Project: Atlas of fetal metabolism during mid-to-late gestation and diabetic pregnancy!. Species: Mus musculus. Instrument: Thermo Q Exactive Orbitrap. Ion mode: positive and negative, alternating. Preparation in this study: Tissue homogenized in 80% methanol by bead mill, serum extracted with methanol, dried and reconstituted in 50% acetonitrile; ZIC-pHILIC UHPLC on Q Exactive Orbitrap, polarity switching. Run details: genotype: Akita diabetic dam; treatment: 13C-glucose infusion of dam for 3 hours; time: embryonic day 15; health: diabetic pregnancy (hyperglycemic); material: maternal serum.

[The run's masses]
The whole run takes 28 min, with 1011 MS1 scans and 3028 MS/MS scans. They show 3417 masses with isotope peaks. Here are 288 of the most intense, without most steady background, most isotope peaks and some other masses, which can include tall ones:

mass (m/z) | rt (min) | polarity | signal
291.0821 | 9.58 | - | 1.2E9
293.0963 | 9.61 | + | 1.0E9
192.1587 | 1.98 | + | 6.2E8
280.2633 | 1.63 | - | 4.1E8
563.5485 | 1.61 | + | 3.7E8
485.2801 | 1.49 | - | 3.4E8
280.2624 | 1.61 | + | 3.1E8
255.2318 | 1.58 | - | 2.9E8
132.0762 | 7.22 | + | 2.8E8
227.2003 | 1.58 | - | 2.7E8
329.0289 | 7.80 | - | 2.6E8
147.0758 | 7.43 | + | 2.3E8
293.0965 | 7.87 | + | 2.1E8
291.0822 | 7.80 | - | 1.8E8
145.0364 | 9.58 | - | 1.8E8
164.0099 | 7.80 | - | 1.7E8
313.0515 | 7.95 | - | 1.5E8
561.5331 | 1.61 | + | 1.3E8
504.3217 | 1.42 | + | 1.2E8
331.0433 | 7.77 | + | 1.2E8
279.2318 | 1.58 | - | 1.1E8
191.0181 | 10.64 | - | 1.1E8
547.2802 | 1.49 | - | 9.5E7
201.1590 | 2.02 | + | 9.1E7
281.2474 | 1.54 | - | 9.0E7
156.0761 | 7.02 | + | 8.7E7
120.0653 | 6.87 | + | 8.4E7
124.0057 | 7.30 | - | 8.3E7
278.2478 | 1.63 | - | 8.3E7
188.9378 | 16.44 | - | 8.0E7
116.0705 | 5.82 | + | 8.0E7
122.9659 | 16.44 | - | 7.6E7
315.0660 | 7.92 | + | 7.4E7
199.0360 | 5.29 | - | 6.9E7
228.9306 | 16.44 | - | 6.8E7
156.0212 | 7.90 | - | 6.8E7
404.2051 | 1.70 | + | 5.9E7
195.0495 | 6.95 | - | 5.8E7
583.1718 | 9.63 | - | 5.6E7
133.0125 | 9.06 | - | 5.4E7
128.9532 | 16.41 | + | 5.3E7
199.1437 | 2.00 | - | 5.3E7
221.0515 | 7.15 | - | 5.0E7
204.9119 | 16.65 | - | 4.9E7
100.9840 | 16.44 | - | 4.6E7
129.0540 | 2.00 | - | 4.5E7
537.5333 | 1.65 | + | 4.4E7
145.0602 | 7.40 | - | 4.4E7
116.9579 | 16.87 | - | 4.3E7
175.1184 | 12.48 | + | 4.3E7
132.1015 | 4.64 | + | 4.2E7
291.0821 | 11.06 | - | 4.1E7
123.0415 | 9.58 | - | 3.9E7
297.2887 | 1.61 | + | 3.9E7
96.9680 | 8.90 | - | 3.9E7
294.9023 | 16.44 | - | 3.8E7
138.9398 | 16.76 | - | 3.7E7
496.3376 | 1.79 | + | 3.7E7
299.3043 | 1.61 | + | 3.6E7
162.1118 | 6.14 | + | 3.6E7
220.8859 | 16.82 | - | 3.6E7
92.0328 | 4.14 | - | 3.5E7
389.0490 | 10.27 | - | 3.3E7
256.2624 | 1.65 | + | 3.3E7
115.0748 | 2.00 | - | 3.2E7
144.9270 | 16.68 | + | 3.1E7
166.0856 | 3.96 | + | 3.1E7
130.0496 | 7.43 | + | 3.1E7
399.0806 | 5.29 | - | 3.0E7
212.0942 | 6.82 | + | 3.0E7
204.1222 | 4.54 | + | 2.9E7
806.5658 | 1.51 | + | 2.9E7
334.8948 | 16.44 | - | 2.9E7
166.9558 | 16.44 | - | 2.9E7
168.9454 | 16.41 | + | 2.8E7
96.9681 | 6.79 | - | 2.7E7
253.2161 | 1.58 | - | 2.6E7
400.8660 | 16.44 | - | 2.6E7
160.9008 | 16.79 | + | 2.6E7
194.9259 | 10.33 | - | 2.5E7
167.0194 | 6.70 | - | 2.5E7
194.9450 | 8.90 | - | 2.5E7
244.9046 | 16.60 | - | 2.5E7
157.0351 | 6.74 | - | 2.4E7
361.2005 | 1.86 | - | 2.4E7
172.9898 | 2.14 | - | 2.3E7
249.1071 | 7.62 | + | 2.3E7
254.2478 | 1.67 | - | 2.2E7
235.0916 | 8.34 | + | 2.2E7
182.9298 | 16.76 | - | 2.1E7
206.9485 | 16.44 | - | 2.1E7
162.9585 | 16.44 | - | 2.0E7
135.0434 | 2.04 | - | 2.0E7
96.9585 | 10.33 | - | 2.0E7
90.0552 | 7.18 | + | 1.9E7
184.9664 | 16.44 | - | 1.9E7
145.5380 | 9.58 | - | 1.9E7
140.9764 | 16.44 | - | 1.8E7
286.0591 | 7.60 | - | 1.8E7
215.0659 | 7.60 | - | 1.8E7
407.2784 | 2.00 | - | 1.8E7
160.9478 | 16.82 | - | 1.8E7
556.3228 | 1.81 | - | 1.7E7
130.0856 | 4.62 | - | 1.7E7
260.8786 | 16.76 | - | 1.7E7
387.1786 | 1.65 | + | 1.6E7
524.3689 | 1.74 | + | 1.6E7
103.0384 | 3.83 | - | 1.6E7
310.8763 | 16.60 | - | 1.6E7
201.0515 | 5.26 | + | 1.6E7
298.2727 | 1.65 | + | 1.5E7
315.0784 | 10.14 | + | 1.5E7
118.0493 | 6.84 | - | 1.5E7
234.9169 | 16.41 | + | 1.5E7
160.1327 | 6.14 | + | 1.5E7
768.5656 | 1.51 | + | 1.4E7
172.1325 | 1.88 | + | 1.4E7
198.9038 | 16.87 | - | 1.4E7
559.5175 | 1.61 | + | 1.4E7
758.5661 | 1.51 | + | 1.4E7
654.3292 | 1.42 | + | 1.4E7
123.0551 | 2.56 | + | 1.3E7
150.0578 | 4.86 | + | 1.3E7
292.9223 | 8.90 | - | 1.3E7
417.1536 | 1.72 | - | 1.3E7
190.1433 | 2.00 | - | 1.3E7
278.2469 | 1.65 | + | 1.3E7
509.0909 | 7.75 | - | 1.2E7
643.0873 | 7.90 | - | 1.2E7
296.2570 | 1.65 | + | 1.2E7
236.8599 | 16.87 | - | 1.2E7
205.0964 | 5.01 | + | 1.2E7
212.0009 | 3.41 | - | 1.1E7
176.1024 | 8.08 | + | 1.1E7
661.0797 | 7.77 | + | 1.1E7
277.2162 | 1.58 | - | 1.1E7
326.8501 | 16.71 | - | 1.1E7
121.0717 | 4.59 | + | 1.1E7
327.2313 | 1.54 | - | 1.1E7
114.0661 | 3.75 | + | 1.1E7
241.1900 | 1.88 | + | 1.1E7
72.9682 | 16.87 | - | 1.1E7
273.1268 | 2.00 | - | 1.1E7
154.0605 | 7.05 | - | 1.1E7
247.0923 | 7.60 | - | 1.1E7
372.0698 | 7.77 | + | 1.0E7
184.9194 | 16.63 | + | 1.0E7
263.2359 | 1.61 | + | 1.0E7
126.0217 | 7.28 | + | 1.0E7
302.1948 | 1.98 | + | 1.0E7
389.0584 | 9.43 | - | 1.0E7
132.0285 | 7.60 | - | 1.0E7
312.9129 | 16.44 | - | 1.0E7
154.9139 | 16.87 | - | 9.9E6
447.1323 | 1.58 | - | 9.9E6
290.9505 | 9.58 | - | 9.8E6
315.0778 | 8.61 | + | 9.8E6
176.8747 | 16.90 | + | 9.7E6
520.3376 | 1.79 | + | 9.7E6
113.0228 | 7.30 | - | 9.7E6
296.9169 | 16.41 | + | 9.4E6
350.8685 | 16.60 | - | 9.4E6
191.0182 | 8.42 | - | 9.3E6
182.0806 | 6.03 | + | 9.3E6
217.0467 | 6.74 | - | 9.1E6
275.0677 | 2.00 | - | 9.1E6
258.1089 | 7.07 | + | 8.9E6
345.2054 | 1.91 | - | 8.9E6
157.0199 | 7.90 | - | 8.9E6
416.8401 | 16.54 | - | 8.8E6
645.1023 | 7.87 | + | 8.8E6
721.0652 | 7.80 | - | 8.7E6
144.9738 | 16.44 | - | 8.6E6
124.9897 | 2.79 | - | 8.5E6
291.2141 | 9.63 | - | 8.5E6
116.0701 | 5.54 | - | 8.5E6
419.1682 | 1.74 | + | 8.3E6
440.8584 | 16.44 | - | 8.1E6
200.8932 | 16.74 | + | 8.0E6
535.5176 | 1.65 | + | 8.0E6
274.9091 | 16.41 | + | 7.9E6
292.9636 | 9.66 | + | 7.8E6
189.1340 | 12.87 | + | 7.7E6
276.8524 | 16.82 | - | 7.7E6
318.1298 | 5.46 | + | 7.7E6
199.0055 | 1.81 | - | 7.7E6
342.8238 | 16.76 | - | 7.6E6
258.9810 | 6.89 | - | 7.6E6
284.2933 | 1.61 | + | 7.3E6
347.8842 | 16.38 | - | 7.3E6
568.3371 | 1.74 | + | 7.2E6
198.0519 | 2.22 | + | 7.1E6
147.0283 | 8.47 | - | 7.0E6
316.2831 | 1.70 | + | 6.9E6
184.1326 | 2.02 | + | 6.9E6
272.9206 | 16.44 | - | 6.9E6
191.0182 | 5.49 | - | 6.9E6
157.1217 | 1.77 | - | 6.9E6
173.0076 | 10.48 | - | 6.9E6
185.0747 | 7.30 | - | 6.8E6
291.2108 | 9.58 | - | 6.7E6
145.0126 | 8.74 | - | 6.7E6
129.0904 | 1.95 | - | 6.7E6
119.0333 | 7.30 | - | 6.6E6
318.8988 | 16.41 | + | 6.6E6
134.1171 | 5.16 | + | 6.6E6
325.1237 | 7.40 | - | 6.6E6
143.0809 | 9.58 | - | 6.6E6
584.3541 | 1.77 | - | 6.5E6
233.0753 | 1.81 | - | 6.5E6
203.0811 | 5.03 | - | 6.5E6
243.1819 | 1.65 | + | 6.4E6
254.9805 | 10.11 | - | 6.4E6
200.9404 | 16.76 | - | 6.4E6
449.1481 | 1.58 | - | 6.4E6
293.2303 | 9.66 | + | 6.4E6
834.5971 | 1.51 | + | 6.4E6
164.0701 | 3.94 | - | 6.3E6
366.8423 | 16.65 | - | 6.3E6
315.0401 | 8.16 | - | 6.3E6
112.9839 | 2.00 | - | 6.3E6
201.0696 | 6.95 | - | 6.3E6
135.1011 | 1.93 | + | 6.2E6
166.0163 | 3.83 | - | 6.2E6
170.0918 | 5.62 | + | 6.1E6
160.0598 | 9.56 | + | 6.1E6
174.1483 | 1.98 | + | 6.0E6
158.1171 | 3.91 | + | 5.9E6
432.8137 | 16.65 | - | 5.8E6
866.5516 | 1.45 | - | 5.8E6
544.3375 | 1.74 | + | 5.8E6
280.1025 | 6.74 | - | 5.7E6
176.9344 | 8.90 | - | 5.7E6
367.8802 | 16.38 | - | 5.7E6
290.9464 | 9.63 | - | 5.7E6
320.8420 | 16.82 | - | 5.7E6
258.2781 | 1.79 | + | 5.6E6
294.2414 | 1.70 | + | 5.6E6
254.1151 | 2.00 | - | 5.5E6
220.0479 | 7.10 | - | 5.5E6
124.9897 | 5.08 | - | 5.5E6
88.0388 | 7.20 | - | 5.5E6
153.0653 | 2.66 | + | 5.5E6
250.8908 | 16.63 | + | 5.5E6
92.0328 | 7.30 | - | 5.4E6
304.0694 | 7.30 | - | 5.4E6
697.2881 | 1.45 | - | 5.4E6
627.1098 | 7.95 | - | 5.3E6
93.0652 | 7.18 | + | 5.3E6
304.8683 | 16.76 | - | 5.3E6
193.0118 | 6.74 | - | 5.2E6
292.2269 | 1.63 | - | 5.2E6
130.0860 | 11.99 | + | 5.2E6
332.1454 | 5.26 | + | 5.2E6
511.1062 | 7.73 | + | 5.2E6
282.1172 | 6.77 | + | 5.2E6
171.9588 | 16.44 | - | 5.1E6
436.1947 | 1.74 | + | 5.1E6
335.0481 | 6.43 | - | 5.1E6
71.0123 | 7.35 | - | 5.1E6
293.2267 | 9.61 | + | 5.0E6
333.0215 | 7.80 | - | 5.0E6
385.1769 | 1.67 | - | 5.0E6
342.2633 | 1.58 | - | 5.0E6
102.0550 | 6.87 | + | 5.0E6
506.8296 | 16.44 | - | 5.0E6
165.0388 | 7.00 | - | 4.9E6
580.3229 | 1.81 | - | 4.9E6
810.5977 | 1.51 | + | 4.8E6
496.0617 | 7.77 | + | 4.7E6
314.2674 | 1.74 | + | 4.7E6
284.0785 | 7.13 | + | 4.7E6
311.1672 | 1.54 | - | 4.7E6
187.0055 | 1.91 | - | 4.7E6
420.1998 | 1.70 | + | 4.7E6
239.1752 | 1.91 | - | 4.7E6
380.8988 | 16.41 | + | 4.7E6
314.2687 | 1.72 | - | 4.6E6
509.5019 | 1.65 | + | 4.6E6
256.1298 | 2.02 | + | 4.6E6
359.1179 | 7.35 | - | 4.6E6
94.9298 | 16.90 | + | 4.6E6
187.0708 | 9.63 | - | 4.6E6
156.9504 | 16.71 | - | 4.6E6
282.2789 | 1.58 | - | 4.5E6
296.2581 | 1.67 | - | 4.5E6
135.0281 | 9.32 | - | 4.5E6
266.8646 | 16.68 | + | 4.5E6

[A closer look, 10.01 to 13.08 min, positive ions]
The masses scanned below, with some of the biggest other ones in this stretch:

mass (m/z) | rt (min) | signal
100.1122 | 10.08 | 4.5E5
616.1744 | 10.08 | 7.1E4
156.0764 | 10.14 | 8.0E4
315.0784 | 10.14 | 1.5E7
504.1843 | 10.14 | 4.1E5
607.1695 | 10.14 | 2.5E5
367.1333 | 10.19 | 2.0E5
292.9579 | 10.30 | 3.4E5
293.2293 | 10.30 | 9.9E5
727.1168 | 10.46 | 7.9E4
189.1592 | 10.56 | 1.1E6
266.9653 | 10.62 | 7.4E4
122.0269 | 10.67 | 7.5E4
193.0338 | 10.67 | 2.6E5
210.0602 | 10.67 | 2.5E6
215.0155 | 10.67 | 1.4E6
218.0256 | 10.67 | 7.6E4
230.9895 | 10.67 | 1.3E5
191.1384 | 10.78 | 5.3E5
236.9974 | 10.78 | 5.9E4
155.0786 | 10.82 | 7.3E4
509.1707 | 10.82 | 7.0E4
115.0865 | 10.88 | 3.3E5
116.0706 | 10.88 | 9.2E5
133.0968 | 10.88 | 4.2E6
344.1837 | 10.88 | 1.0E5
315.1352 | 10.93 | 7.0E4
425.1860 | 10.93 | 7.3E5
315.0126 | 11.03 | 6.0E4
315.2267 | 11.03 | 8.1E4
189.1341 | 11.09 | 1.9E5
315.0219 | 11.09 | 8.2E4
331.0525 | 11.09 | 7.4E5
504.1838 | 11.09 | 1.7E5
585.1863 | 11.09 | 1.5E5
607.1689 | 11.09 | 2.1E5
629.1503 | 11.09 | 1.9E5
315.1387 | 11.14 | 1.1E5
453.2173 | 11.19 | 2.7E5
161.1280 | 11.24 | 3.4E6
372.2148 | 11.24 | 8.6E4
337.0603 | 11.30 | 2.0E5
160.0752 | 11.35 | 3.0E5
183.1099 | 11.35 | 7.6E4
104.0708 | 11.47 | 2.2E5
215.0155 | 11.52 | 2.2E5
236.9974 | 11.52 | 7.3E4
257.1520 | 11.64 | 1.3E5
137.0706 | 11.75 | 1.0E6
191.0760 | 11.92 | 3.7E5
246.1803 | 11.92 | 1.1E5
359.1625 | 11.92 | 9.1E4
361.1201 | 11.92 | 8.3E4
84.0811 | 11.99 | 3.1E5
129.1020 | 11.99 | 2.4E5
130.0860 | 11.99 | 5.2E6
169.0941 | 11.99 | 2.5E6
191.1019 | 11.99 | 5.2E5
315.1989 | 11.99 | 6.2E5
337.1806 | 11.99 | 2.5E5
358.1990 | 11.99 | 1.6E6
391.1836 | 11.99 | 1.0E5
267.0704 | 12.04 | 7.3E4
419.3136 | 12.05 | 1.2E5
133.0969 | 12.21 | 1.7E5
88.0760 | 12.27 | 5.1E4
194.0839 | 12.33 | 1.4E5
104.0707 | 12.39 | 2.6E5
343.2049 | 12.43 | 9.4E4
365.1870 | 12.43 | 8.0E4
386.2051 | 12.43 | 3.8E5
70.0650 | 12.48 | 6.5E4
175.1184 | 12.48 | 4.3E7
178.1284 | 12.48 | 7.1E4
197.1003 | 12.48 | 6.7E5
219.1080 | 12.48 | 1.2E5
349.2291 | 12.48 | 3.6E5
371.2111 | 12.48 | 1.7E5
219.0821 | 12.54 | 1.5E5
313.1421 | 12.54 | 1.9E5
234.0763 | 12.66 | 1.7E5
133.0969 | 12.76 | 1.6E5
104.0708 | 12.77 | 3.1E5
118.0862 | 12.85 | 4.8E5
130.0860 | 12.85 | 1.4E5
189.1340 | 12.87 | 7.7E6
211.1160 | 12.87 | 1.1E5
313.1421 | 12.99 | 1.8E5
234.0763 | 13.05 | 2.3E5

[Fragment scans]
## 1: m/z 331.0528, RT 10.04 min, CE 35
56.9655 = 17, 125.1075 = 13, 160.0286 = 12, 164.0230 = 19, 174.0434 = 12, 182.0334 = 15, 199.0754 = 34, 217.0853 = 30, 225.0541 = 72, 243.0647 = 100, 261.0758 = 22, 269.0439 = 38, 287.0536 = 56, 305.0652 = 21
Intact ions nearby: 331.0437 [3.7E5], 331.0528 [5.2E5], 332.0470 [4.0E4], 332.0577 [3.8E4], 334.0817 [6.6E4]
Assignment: The ion is C10H16KN2O8+. This ion alone may not settle the call.

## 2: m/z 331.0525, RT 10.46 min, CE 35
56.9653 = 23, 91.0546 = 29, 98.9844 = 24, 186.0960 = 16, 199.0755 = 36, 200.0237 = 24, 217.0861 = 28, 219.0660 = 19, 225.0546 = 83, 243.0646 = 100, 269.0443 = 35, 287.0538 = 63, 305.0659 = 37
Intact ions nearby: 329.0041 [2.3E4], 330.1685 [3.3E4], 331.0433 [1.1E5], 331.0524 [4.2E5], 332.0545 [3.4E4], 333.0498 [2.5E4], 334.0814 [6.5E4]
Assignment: The ion is C10H16KN2O8+. This ion alone may not settle the call.

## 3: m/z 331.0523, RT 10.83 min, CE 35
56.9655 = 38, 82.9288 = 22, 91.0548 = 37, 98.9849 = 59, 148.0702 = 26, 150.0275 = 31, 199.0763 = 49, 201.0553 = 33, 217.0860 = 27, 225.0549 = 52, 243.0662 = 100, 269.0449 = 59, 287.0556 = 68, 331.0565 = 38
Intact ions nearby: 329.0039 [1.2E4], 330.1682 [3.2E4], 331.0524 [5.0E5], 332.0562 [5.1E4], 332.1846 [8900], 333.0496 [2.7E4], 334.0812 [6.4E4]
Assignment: The ion is C10H16KN2O8+. This ion alone may not settle the call. Much of the strong signal is not assigned to this ion.

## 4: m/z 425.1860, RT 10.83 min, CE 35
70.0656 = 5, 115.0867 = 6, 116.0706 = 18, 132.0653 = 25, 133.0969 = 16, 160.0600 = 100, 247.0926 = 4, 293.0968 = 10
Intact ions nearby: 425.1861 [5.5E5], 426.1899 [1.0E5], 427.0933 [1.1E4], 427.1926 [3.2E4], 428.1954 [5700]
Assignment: Tentative composition C15H29N4O10+. (p = 0.64)

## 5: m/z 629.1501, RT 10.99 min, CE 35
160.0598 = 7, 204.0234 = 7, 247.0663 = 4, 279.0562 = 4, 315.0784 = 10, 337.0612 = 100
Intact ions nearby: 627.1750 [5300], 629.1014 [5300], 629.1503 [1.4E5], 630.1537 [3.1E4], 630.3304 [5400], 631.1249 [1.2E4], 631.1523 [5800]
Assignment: Formula candidates: C22H30N4NaO16+, score 0.25.

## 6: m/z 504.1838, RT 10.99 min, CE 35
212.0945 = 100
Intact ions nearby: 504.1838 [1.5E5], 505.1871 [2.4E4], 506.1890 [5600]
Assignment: Formula candidates: C17H34N3O12S+, score 0.19.

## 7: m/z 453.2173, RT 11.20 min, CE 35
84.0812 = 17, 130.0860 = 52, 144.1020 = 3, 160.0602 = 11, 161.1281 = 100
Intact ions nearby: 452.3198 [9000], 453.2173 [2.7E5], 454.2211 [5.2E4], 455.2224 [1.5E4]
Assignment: Fragments with one fitting formula: 84.0812 C5H10N+. Often a marker: 84.0812 (lysine or pipecolate immonium); isomers are possible. Formula candidates: C17H33N4O10+, score 0.38.

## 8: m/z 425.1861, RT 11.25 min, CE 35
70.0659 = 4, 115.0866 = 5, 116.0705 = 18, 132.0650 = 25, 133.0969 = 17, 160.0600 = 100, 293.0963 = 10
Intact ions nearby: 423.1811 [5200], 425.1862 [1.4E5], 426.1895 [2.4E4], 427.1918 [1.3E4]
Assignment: Tentative composition C15H29N4O10+. (p = 0.64)

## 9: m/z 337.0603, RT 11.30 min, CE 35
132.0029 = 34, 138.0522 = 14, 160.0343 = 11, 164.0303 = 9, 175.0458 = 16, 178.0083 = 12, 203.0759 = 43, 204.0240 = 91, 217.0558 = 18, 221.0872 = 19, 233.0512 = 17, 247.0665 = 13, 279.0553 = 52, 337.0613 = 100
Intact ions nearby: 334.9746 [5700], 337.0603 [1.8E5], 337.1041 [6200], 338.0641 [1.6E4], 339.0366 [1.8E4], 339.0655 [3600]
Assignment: Unassigned.

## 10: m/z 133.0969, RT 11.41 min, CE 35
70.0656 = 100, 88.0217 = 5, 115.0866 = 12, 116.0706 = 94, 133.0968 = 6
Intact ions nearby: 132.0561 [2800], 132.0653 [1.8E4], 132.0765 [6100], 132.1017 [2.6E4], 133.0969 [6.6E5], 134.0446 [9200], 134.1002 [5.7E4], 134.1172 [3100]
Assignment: Losses from the precursor: NH3 to 116.0706, H2O to 115.0866. Likely Ornithine, NCCCC(N)C(=O)O (C5H12N2O2, [M+H]+). (p = 0.83). Likely class: Carboxylic acids and derivatives.
Chance of each structure for C5H12N2O2 [M+H]+:
0.83 Ornithine, NCCCC(N)C(=O)O
0.17 not listed

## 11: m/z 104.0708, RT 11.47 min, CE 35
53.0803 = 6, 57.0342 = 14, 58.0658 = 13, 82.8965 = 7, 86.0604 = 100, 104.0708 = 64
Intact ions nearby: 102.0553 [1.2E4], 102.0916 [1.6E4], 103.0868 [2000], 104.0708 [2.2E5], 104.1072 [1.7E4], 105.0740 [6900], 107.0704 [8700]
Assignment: Losses from the precursor: H2O to 86.0604, CH2O2 to 58.0658. Tentatively 3-aminoisobutanoic acid, CC(CN)C(=O)O (C4H9NO2, [M+H]+). (p = 0.62).
Chance of each structure for C4H9NO2 [M+H]+:
0.62 3-aminoisobutanoic acid, CC(CN)C(=O)O
0.38 not listed

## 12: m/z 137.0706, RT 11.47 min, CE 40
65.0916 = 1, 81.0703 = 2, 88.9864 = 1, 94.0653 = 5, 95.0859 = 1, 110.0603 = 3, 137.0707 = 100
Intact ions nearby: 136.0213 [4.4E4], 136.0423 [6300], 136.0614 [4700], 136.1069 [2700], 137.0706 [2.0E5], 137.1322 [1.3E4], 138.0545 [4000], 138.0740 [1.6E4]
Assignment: Losses from the precursor: HCN to 110.0603, HNCO to 94.0653. Tentatively 1-Methylnicotinamide, C[n+]1cccc(C(N)=O)c1 (C7H9N2O, [M]+). (p = 0.59).
Chance of each structure for C7H9N2O [M]+:
0.59 1-Methylnicotinamide, C[n+]1cccc(C(N)=O)c1
0.41 not listed

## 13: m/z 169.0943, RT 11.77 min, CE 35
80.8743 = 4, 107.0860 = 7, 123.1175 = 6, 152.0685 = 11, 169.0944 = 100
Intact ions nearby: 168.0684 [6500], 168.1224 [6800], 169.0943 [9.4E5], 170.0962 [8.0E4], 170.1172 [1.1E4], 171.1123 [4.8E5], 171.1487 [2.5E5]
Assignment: Losses from the precursor: NH3 to 152.0685. Tentative composition C6H14N2NaO2+. A better scan would help confirm this.

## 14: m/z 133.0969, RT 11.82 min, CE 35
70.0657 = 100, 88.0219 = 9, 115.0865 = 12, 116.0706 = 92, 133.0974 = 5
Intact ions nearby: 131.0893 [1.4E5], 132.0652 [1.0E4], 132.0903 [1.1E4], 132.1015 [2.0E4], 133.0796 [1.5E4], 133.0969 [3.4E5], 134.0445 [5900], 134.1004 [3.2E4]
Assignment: Losses from the precursor: NH3 to 116.0706, H2O to 115.0865. Likely Ornithine, NCCCC(N)C(=O)O (C5H12N2O2, [M+H]+). (p = 0.83). Likely class: Carboxylic acids and derivatives.
Chance of each structure for C5H12N2O2 [M+H]+:
0.83 Ornithine, NCCCC(N)C(=O)O
0.17 not listed

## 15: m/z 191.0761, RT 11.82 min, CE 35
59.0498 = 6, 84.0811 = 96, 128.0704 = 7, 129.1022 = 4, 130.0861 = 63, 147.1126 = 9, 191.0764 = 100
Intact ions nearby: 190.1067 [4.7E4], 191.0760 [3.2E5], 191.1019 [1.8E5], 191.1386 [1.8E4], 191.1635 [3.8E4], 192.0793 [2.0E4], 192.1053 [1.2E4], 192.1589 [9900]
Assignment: Comes out with scan 13, and together they fit one molecule, C6H14N2O2, as [M+Na]+ there and [M+2Na-H]+ here. From this scan alone: Fragments with one fitting formula: 59.0498 C3H7O+.

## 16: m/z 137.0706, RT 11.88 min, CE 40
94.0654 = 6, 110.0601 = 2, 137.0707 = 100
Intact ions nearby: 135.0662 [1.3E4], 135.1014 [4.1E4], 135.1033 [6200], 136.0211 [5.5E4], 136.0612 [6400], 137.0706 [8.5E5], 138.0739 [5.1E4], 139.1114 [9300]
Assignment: Losses from the precursor: HCN to 110.0601, HNCO to 94.0654. The ion is C7H9N2O+. A better scan would help confirm this. (p = 0.98)

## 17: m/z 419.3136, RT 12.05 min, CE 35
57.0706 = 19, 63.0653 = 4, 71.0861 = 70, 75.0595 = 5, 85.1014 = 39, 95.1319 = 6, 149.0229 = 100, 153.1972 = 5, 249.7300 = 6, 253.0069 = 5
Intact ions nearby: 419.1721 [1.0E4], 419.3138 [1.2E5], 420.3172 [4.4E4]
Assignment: Ion C26H43O4+, likely [M+H]+ of C26H42O4; structure open. (p = 0.97)

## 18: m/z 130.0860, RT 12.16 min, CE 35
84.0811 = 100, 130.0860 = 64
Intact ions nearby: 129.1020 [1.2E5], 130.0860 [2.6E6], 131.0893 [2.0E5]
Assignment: Losses from the precursor: CH2O2 to 84.0811. Ion C6H12NO2+, likely [M+H]+ of C6H11NO2; structure open. (p = 0.77).
Chance of each structure for C6H11NO2 [M+H]+:
0.11 cycloleucine, NC1(C(=O)O)CCCC1
0.03 Pipecolic acid, O=C(O)C1CCCCN1
0.86 not listed

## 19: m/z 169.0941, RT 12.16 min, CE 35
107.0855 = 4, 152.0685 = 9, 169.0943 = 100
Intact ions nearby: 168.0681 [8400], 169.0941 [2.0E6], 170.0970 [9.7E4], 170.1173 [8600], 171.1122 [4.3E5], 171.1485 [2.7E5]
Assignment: Losses from the precursor: NH3 to 152.0685. The ion is C6H14N2NaO2+. A better scan would help confirm this. (p = 0.95)

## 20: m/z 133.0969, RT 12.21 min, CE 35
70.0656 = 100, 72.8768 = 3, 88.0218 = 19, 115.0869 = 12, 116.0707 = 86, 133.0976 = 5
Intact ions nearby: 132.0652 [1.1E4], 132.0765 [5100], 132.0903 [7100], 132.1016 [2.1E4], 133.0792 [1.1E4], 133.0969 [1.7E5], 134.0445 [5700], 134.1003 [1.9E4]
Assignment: Losses from the precursor: NH3 to 116.0707, H2O to 115.0869. Likely Ornithine, NCCCC(N)C(=O)O (C5H12N2O2, [M+H]+). (p = 0.82). Likely class: Carboxylic acids and derivatives.
Chance of each structure for C5H12N2O2 [M+H]+:
0.82 Ornithine, NCCCC(N)C(=O)O
0.18 not listed

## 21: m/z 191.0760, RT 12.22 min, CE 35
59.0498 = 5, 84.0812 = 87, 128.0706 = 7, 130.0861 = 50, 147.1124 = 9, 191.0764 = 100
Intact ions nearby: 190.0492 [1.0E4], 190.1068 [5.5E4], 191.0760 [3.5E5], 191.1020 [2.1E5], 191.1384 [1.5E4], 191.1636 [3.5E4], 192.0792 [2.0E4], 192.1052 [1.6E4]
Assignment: This mass peaks at the same time as that of scan 13, and together they fit one molecule, C6H14N2O2, as [M+Na]+ there and [M+2Na-H]+ here. Going by this scan only: Fragments with one fitting formula: 59.0498 C3H7O+.

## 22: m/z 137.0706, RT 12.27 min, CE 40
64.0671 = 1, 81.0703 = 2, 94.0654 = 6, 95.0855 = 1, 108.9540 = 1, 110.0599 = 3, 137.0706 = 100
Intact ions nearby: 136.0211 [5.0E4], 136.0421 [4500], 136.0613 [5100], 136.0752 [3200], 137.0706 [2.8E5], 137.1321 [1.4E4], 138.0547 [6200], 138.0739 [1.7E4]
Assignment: Losses from the precursor: HCN to 110.0599, HNCO to 94.0654. Tentatively 1-Methylnicotinamide, C[n+]1cccc(C(N)=O)c1 (C7H9N2O, [M]+). (p = 0.58).
Chance of each structure for C7H9N2O [M]+:
0.58 1-Methylnicotinamide, C[n+]1cccc(C(N)=O)c1
0.42 not listed

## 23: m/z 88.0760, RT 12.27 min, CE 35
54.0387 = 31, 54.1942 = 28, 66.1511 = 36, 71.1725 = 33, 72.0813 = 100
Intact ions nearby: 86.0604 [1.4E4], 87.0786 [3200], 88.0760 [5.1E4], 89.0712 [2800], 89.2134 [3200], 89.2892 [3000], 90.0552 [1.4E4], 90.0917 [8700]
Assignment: The ion is C4H10NO+. A better scan would help confirm this. Much of the strong signal is not assigned to this ion.

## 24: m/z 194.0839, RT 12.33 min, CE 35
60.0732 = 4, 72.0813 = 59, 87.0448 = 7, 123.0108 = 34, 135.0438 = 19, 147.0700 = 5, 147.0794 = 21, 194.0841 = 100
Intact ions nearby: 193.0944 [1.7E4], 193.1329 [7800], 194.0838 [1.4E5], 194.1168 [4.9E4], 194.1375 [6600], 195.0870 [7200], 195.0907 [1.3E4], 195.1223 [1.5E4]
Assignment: Tentative composition C7H16NO3S+. (p = 0.77)

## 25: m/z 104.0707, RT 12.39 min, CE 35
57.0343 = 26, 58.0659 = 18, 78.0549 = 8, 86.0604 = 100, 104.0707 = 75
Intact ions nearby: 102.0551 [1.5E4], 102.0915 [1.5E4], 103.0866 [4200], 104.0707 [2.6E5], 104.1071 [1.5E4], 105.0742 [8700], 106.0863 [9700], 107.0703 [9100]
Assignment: Losses from the precursor: H2O to 86.0604, CH2O2 to 58.0659. Tentatively 3-aminoisobutanoic acid, CC(CN)C(=O)O (C4H9NO2, [M+H]+). (p = 0.62).
Chance of each structure for C4H9NO2 [M+H]+:
0.62 3-aminoisobutanoic acid, CC(CN)C(=O)O
0.38 not listed

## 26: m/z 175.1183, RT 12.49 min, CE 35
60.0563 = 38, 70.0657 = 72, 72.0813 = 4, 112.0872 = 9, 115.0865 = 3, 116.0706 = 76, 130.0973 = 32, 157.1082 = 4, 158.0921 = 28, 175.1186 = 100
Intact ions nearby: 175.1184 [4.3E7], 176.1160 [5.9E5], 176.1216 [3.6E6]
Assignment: [M+H]+, C6H14N4O2, N=C(N)NCCCC(N)C(=O)O, Arginine [level 2]

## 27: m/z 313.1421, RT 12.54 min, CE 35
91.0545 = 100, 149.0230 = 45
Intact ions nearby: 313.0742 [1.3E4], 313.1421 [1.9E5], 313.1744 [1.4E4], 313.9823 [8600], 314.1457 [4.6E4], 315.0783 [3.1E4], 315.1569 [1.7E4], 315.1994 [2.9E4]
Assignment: [M+H]+ of C19H20O4; probably Benzyl butyl phthalate, CCCCOC(=O)c1ccccc1C(=O)OCc1ccccc1 or a near isomer. (p = 0.86) Likely class: Benzene and substituted derivatives.

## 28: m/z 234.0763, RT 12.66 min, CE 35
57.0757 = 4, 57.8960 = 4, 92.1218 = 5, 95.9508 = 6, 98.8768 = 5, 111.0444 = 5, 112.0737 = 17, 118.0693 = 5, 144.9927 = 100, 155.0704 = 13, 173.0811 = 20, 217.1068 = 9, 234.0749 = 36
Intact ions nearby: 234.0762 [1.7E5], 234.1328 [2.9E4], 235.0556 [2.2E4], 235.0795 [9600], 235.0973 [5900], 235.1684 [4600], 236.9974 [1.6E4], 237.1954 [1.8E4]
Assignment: Tentatively C[N+](C)(CCO)CCCS(=O)(=O)[O-] (C7H17NO4S, [M+Na]+). (p = 0.58). Likely class: Organic sulfonic acids and derivatives.
Chance of each structure for C7H17NO4S [M+Na]+:
0.58 C[N+](C)(CCO)CCCS(=O)(=O)[O-]
0.42 not listed

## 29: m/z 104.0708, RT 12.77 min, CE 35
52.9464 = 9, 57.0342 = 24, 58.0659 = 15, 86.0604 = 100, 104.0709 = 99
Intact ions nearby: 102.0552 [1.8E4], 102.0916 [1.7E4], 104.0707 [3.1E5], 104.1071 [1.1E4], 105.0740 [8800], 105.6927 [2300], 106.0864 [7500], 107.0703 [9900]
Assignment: Losses from the precursor: H2O to 86.0604, CH2O2 to 58.0659. Tentatively 3-aminoisobutanoic acid, CC(CN)C(=O)O (C4H9NO2, [M+H]+). (p = 0.62).
Chance of each structure for C4H9NO2 [M+H]+:
0.62 3-aminoisobutanoic acid, CC(CN)C(=O)O
0.38 not listed

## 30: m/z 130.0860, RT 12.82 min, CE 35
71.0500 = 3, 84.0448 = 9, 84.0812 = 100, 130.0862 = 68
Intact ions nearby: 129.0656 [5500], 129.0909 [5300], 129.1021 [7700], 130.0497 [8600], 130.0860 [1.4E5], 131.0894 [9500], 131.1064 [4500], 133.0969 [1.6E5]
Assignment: Losses from the precursor: CH2O2 to 84.0812. Ion C6H12NO2+, likely [M+H]+ of C6H11NO2; structure open. (p = 0.86). Likely class: Carboxylic acids and derivatives.
Chance of each structure for C6H11NO2 [M+H]+:
0.32 cycloleucine, NC1(C(=O)O)CCCC1
0.68 not listed

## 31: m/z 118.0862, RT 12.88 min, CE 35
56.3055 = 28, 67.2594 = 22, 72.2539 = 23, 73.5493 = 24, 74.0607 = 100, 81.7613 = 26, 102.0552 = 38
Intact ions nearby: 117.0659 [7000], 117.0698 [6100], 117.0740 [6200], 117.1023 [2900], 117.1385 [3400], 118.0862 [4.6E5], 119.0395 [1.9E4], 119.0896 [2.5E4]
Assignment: The ion is C5H12NO2+. (p = 0.99)

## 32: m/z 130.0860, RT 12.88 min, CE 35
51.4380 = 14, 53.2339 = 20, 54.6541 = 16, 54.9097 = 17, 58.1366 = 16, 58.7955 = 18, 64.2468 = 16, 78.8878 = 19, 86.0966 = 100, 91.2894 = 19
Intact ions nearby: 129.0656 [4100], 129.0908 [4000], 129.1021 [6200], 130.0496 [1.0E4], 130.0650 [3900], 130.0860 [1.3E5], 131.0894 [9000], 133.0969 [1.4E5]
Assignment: Losses from the precursor: CO2 to 86.0966. The ion is C6H12NO2+. Much of the strong signal is not assigned to this ion.

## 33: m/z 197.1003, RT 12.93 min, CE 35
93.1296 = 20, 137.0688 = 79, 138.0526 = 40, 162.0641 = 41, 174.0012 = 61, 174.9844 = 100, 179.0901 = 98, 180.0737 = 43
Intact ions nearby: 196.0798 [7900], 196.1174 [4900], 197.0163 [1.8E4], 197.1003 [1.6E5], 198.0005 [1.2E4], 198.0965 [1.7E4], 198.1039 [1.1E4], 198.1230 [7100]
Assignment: This mass peaks at the same time as that of scan 26, and together they fit one molecule, C6H14N4O2, as [M+H]+ there and [M+Na]+ here. Losses from the precursor: NH3 to 180.0737, H2O to 179.0901, H2O + NH3 to 162.0641. Best structure, with high confidence: Arginine, NC(N)=NCCCC(N)C(=O)O (C6H14N4O2, [M+Na]+). (p = 0.90). Likely class: Carboxylic acids and derivatives.
Chance of each structure for C6H14N4O2 [M+Na]+:
0.90 Arginine, NC(N)=NCCCC(N)C(=O)O
0.10 not listed

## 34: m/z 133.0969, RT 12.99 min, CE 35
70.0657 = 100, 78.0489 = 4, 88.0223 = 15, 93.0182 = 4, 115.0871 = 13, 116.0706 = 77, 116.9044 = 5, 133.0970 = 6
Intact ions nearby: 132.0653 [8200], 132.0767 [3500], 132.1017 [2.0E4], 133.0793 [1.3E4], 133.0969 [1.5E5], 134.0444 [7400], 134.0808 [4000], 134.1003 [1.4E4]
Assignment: Losses from the precursor: NH3 to 116.0706, H2O to 115.0871. Likely Ornithine, NCCCC(N)C(=O)O (C5H12N2O2, [M+H]+). (p = 0.82).
Chance of each structure for C5H12N2O2 [M+H]+:
0.82 Ornithine, NCCCC(N)C(=O)O
0.18 not listed

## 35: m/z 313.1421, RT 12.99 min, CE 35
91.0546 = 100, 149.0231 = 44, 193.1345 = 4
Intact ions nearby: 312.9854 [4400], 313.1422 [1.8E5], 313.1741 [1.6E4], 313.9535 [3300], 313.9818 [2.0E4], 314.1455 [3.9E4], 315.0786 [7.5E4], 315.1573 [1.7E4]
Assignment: [M+H]+ of C19H20O4; probably Benzyl butyl phthalate, CCCCOC(=O)c1ccccc1C(=O)OCc1ccccc1 or a near isomer. (p = 0.86)

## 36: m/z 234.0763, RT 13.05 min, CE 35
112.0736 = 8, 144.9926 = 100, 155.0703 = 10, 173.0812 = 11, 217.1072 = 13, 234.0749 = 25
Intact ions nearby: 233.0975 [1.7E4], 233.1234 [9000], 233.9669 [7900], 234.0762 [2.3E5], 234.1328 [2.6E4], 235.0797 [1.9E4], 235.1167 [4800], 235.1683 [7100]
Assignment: Tentatively C[N+](C)(CCO)CCCS(=O)(=O)[O-] (C7H17NO4S, [M+Na]+). (p = 0.59). Likely class: Organic sulfonic acids and derivatives.
Chance of each structure for C7H17NO4S [M+Na]+:
0.59 C[N+](C)(CCO)CCCS(=O)(=O)[O-]
0.41 not listed

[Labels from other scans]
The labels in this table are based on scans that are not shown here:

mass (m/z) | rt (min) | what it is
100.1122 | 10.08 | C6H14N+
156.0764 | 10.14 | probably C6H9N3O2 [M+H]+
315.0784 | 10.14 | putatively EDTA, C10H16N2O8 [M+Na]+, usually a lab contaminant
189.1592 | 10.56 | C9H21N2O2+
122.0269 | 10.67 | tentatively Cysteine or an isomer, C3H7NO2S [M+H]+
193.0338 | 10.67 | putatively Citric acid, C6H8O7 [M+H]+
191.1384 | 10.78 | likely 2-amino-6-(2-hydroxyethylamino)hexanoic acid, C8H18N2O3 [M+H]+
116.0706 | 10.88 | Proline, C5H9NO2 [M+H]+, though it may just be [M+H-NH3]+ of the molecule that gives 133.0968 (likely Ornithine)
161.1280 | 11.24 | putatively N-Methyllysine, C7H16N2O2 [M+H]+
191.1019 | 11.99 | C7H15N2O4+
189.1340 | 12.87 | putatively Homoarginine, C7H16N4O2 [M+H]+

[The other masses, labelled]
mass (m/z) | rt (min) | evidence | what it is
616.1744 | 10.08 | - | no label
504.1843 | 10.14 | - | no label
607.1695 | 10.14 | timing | probably [2M+Na]+ of the molecule that gives 315.0784 (putatively EDTA), usually a lab contaminant
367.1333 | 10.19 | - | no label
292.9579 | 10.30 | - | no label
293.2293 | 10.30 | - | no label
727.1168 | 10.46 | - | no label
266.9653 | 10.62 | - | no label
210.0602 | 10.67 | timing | probably [M+NH4]+ of the molecule that gives 193.0338 (putatively Citric acid)
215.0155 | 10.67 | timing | probably [M+Na]+ of the molecule that gives 193.0338 (putatively Citric acid)
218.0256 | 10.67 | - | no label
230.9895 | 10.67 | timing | probably [M+K]+ of the molecule that gives 193.0338 (putatively Citric acid)
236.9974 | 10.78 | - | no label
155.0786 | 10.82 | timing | probably [M+Na]+ of the molecule that gives 133.0968 (likely Ornithine)
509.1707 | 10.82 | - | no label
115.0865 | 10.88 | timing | probably [M+H-H2O]+ of the molecule that gives 133.0968 (likely Ornithine)
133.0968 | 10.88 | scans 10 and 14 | likely Ornithine, C5H12N2O2 [M+H]+
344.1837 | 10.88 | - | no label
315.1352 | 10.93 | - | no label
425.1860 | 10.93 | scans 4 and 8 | tentatively C15H29N4O10+
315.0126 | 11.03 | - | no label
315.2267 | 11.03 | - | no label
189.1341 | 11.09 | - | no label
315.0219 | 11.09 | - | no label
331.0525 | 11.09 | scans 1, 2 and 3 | probably C10H16KN2O8+, which with 585.1863 and 607.1689 fits [M+K]+ of C10H16N2O8
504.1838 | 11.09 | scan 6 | no label
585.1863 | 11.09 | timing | probably [2M+H]+ of the molecule that gives 331.0525 (C10H16N2O8)
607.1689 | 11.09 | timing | probably [2M+Na]+ of the molecule that gives 331.0525 (C10H16N2O8)
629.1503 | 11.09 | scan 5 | no label
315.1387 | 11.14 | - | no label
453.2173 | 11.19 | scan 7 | no label
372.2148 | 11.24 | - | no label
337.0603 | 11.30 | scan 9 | no label
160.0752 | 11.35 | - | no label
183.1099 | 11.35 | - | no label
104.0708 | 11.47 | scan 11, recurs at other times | tentatively 3-aminoisobutanoic acid, C4H9NO2 [M+H]+ (perhaps background, or a peak's tail)
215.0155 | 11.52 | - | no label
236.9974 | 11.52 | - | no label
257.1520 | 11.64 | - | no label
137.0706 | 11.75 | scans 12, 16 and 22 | tentatively 1-Methylnicotinamide, C7H9N2O [M]+
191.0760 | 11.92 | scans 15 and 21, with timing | probably [M+2Na-H]+ of the molecule that gives 169.0941 (tentatively C6H14N2O2)
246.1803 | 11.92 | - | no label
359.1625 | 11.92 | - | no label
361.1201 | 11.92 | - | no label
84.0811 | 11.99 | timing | probably an in-source fragment of the molecule that gives 130.0860 (C6H11NO2)
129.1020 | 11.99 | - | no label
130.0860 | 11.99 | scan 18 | probably C6H11NO2 [M+H]+
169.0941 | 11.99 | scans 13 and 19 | tentatively C6H14N2NaO2+, which with 191.0760 and 315.1989 fits [M+Na]+ of C6H14N2O2
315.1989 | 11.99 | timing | probably [2M+Na]+ of the molecule that gives 169.0941 (tentatively C6H14N2O2)
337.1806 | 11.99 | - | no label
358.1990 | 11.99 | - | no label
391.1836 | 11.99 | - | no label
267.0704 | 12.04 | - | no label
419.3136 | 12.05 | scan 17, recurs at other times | probably C26H42O4 [M+H]+ (perhaps background, or a peak's tail)
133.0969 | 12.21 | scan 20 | likely Ornithine, C5H12N2O2 [M+H]+
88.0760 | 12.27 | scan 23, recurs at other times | probably C4H10NO+ (the spectrum may be mixed) (perhaps background, or a peak's tail)
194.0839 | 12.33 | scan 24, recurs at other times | tentatively C7H16NO3S+ (perhaps background, or a peak's tail)
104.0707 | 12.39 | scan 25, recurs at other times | tentatively 3-aminoisobutanoic acid, C4H9NO2 [M+H]+ (perhaps background, or a peak's tail)
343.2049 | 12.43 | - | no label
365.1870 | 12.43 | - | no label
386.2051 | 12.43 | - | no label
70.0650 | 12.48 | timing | probably an in-source fragment of the molecule that gives 175.1184 (putatively Arginine)
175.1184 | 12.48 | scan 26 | putatively Arginine, C6H14N4O2 [M+H]+
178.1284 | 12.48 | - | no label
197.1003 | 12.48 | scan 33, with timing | probably [M+Na]+ of the molecule that gives 175.1184 (putatively Arginine)
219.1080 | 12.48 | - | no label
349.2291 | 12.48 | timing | probably [2M+H]+ of the molecule that gives 175.1184 (putatively Arginine)
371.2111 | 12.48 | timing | probably [2M+Na]+ of the molecule that gives 175.1184 (putatively Arginine)
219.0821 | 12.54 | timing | probably [M+2Na-H]+ of the molecule that gives 175.1184 (putatively Arginine)
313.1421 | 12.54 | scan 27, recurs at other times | likely Benzyl butyl phthalate or an isomer, C19H20O4 [M+H]+, usually a lab contaminant (perhaps background, or a peak's tail)
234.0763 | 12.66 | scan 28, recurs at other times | tentatively C[N+](C)(CCO)CCCS(=O)(=O)[O-], C7H17NO4S [M+Na]+, usually a lab contaminant (perhaps background, or a peak's tail)
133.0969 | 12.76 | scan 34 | likely Ornithine, C5H12N2O2 [M+H]+
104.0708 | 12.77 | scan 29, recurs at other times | tentatively 3-aminoisobutanoic acid, C4H9NO2 [M+H]+ (perhaps background, or a peak's tail)
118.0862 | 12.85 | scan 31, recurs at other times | C5H12NO2+ (perhaps background, or a peak's tail)
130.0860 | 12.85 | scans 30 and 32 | probably C6H11NO2 [M+H]+
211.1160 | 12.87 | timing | probably [M+Na]+ of the molecule that gives 189.1340 (putatively Homoarginine)
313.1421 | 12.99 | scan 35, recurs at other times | likely Benzyl butyl phthalate or an isomer, C19H20O4 [M+H]+, usually a lab contaminant (perhaps background, or a peak's tail)
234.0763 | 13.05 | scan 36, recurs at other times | tentatively C[N+](C)(CCO)CCCS(=O)(=O)[O-], C7H17NO4S [M+Na]+, usually a lab contaminant (perhaps background, or a peak's tail)

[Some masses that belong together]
- At 10.14 min, 2 masses probably come from one molecule, putatively EDTA (C10H16N2O8), usually a lab contaminant: 315.0784 [M+Na]+ and 607.1695 [2M+Na]+.
- At 10.67 min, 4 masses probably come from one molecule, putatively Citric acid (C6H8O7): 193.0338 [M+H]+, 215.0155 [M+Na]+, 210.0602 [M+NH4]+ and 230.9895 [M+K]+.
- At 10.88 min, 3 masses probably come from one molecule, likely Ornithine (C5H12N2O2): 133.0968 [M+H]+, 155.0786 [M+Na]+ and 115.0865 [M+H-H2O]+.
- At 11.09 min, 3 masses probably come from one molecule, C10H16N2O8: 331.0525 [M+K]+, 585.1863 [2M+H]+ and 607.1689 [2M+Na]+.
- At 11.99 min, 2 masses probably come from one molecule, C6H11NO2: 130.0860 [M+H]+ and 84.0811 fragment.
- At 11.99 min, 3 masses probably come from one molecule, C6H14N2O2: 169.0941 [M+Na]+, 191.0760 [M+2Na-H]+ and 315.1989 [2M+Na]+.
- At 12.48 min, 6 masses probably come from one molecule, putatively Arginine (C6H14N4O2): 175.1184 [M+H]+, 197.1003 [M+Na]+, 219.0821 [M+2Na-H]+, 349.2291 [2M+H]+, 371.2111 [2M+Na]+ and 70.0650 fragment.
- At 12.87 min, 2 masses probably come from one molecule, putatively Homoarginine (C7H16N4O2): 189.1340 [M+H]+ and 211.1160 [M+Na]+.